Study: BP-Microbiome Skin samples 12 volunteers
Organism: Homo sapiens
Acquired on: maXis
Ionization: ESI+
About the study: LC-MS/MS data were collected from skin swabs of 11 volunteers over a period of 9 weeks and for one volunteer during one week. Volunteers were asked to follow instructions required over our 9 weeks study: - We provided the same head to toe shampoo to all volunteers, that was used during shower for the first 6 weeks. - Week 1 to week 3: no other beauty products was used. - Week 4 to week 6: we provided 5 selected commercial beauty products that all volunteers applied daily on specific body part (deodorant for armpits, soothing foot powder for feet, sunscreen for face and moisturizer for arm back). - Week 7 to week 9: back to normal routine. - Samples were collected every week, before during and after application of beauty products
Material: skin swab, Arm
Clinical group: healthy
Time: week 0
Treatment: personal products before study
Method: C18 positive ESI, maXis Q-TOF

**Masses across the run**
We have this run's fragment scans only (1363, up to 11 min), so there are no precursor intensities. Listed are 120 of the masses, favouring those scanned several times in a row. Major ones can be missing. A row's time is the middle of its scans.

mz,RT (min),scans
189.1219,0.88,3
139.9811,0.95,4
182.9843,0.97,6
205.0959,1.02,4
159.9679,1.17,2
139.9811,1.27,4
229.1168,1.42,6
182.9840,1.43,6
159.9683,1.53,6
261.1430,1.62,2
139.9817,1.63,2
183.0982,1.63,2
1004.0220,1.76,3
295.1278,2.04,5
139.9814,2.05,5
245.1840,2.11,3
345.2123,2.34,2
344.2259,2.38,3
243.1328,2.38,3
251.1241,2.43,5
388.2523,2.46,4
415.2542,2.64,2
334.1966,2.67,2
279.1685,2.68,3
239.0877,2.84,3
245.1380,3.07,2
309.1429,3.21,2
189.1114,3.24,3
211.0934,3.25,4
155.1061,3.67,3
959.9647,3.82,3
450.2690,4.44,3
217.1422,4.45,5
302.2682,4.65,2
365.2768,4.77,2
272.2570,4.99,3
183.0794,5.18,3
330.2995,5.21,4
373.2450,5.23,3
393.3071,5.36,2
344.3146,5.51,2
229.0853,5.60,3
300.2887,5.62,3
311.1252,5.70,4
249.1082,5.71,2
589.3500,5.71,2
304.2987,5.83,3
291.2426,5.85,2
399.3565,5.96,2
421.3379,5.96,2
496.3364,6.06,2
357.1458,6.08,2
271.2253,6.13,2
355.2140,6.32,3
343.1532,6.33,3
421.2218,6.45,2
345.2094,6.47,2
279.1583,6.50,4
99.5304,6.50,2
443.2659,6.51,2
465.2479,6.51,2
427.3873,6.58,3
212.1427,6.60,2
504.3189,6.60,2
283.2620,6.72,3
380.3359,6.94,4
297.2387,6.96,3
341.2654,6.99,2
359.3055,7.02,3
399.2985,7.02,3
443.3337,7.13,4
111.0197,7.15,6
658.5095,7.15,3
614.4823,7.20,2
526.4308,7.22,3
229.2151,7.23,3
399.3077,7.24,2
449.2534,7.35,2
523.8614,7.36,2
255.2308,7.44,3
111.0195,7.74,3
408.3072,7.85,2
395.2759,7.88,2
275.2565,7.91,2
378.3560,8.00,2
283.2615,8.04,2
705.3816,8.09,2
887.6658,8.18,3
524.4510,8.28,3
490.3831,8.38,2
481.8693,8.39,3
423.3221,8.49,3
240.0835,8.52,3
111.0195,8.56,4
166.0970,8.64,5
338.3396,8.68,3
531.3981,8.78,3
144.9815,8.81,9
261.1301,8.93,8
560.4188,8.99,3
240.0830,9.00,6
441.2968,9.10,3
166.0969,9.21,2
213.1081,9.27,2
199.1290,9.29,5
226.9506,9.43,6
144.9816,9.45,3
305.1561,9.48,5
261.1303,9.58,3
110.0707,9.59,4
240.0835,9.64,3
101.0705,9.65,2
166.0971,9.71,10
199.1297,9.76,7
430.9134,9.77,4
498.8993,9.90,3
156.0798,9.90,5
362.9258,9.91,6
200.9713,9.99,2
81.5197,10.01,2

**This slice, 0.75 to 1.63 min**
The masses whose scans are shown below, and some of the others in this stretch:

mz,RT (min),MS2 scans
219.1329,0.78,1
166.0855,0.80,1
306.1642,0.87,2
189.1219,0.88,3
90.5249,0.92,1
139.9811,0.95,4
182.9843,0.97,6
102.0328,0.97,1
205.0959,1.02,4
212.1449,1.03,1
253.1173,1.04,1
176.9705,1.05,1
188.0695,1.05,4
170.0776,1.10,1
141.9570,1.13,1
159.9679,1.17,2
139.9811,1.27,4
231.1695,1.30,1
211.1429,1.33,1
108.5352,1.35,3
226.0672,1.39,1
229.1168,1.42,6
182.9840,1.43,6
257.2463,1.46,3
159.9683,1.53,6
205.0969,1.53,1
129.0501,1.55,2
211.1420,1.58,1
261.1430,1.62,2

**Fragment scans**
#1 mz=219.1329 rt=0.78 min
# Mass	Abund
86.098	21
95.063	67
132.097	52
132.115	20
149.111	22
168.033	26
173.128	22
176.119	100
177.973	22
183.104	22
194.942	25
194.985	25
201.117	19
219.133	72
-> The ion is C9H19N2O4+. This scan alone may not settle the call. Some main peaks are unassigned, so the spectrum may be mixed.

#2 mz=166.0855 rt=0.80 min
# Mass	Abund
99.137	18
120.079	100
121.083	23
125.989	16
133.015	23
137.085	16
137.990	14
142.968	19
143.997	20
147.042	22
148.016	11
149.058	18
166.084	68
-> Mass differences fit CH2O2 to 120.079. Tentative formulas, best first: C9H12NO2+ 0.42. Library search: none.

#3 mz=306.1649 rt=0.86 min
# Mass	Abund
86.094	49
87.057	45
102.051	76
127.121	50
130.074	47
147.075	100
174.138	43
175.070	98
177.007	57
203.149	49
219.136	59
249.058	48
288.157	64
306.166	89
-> The ion is C12H24N3O6+. This scan alone may not settle the call.

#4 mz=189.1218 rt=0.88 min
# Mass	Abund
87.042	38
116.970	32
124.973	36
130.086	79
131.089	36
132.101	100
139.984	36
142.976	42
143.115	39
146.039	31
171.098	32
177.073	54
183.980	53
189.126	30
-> The ion is C8H17N2O3+. This scan alone may not settle the call. Some main peaks are unassigned, so the spectrum may be mixed.

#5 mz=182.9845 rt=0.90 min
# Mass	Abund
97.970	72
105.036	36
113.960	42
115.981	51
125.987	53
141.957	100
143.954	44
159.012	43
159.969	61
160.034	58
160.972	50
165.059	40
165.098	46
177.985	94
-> Likely inorganic or metal-containing ion. This scan alone may not settle the call. Estimated probability 0.78.

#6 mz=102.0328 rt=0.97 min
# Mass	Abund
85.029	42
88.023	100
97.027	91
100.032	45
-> Tentative composition C7H4N+. Possibly formed in the source. Some main peaks are unassigned, so the spectrum may be mixed.

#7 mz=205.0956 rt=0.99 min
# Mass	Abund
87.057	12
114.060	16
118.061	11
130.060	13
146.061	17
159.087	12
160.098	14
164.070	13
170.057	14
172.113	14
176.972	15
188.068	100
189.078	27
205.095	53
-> Tentative composition C11H13N2O2+.

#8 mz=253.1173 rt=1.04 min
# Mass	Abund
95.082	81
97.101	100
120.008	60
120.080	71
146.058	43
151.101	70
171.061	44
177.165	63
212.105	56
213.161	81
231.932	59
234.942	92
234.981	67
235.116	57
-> Tentative composition C12H17N2O4+. This scan alone may not settle the call. Some main peaks are unassigned, so the spectrum may be mixed.

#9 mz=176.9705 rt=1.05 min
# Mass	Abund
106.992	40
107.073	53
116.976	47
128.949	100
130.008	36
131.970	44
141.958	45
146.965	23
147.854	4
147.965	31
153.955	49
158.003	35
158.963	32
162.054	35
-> Tentative composition CH7O6P2+. Some main peaks are unassigned, so the spectrum may be mixed.

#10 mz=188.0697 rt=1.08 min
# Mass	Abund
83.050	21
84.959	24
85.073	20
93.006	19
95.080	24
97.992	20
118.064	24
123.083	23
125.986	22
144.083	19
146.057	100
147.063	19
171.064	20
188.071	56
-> Tentative composition C11H10NO2+. Some main peaks are unassigned, so the spectrum may be mixed.

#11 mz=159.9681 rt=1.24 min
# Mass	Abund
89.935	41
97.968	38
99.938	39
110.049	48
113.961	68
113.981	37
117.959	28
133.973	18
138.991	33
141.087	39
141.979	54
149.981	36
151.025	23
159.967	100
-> Likely inorganic or metal-containing ion. This scan alone may not settle the call. Estimated probability 0.72.

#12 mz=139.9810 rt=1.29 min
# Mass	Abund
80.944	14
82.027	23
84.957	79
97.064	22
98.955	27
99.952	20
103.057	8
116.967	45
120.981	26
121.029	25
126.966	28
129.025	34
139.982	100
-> Likely inorganic or metal-containing ion. This scan alone may not settle the call. Estimated probability 0.74.

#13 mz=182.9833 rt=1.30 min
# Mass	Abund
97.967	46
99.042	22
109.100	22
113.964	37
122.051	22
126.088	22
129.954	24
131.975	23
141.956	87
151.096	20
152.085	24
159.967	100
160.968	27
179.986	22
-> Likely inorganic or metal-containing ion. This scan alone may not settle the call. Estimated probability 0.74.

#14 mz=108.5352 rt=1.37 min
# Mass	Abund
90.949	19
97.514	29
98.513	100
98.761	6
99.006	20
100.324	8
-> Likely inorganic or metal-containing ion. This scan alone may not settle the call. Estimated probability 0.75.

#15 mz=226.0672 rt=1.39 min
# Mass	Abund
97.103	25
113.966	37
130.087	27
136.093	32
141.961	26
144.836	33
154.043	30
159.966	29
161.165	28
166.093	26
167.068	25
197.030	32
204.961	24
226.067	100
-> No confident formula. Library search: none.

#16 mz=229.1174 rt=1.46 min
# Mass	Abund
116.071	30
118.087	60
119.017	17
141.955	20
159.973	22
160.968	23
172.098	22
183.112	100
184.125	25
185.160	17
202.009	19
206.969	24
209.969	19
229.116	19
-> C10H17N2O4+; most likely C10H16N2O4 as [M+H]+. No structure assigned. Estimated probability 0.82. Likely class: Carboxylic acids and derivatives. This scan alone may not settle the call.
Annotated peaks: 116.071 C5H10NO2+; 118.087 C5H12NO2+; 172.098 C8H14NO3+ (loss of C2H3NO); 183.112 C9H15N2O2+ (loss of CH2O2); 229.116 precursor
Ranked candidates for C10H16N2O4 [M+H]+: 0.24 Pyroglutamylvaline, CC(C)C(NC(=O)C1CCC(=O)N1)C(=O)O; 0.76 not listed

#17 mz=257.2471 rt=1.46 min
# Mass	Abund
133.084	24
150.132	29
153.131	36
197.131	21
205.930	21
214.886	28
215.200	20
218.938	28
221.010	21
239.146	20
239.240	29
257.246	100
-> Tentative composition C16H33O2+. This scan alone may not settle the call. Some main peaks are unassigned, so the spectrum may be mixed.

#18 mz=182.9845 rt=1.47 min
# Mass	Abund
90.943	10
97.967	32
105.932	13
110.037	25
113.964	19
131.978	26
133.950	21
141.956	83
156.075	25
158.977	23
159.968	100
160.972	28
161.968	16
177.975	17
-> Likely inorganic or metal-containing ion. Estimated probability 0.80.

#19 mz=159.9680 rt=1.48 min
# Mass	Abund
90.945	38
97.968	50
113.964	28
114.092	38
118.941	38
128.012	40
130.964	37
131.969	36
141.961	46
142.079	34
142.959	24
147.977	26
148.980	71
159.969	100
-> Likely inorganic or metal-containing ion. This scan alone may not settle the call. Estimated probability 0.69.

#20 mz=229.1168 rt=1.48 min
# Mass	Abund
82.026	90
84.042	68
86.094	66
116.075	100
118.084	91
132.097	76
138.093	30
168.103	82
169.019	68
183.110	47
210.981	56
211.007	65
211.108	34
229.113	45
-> The ion is C10H17N2O4+. This scan alone may not settle the call.

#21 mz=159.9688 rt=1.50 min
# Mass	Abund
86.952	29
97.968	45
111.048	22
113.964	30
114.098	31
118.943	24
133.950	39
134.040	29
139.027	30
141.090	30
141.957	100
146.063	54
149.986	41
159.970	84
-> Tentative composition C4H2NO4S+. This scan alone may not settle the call. Some main peaks are unassigned, so the spectrum may be mixed.

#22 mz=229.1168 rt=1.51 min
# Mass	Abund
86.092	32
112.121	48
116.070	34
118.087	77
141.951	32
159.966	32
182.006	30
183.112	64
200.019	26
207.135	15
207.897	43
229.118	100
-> The ion is C10H17N2O4+. This scan alone may not settle the call.

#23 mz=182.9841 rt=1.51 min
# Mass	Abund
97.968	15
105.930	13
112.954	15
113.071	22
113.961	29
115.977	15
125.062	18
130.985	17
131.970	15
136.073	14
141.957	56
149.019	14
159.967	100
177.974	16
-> Likely inorganic or metal-containing ion. Estimated probability 0.80.

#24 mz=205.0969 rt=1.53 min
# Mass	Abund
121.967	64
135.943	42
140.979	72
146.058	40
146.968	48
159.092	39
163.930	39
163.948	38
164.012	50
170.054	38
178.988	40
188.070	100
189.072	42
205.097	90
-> C11H13N2O2+; most likely C11H12N2O2 as [M+H]+. No structure assigned. Some main peaks are unassigned, so the spectrum may be mixed.

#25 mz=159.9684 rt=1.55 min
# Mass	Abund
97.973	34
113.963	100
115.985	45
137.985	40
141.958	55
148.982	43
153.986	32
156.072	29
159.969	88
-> Tentative composition C4H2NO4S+. This scan alone may not settle the call.

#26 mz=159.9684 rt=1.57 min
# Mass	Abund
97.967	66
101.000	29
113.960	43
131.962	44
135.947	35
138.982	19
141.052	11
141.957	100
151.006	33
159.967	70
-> Likely inorganic or metal-containing ion. This scan alone may not settle the call. Estimated probability 0.69.

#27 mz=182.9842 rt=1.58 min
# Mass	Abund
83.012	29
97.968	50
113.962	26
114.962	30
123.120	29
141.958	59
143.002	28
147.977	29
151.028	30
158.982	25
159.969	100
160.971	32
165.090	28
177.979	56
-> Likely inorganic or metal-containing ion. This scan alone may not settle the call. Estimated probability 0.78.

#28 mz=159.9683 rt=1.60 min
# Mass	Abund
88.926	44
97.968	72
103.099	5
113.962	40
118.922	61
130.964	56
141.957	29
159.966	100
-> Mass differences fit H2O to 141.957, CH2O2 to 113.962. No confident formula. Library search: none.

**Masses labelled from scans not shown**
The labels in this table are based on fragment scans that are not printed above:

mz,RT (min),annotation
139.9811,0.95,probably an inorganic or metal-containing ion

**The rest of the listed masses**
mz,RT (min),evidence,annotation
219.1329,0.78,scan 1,probably C9H19N2O4+ (the spectrum may be mixed)
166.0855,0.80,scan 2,unknown
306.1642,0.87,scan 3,probably C12H24N3O6+
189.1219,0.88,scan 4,probably C8H17N2O3+ (the spectrum may be mixed)
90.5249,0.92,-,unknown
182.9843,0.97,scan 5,probably an inorganic or metal-containing ion
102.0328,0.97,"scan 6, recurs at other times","tentatively C7H4N+ (the spectrum may be mixed) (perhaps background, or a peak's tail)"
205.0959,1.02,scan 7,tentatively C11H13N2O2+
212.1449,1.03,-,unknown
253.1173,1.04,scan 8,tentatively C12H17N2O4+ (the spectrum may be mixed)
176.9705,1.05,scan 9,tentatively CH7O6P2+ (the spectrum may be mixed)
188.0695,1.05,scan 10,tentatively C11H10NO2+ (the spectrum may be mixed)
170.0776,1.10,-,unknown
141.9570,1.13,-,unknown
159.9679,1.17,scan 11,probably an inorganic or metal-containing ion
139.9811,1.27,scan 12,probably an inorganic or metal-containing ion
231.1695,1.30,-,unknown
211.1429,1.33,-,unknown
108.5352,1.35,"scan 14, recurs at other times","probably an inorganic or metal-containing ion (perhaps background, or a peak's tail)"
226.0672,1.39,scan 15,unknown
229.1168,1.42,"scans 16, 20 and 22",probably C10H16N2O4 [M+H]+
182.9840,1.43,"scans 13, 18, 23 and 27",probably an inorganic or metal-containing ion
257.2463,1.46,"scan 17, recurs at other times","tentatively C16H33O2+ (the spectrum may be mixed) (perhaps background, or a peak's tail)"
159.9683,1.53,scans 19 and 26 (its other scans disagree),probably an inorganic or metal-containing ion
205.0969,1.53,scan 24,probably C11H12N2O2 [M+H]+ (the spectrum may be mixed)
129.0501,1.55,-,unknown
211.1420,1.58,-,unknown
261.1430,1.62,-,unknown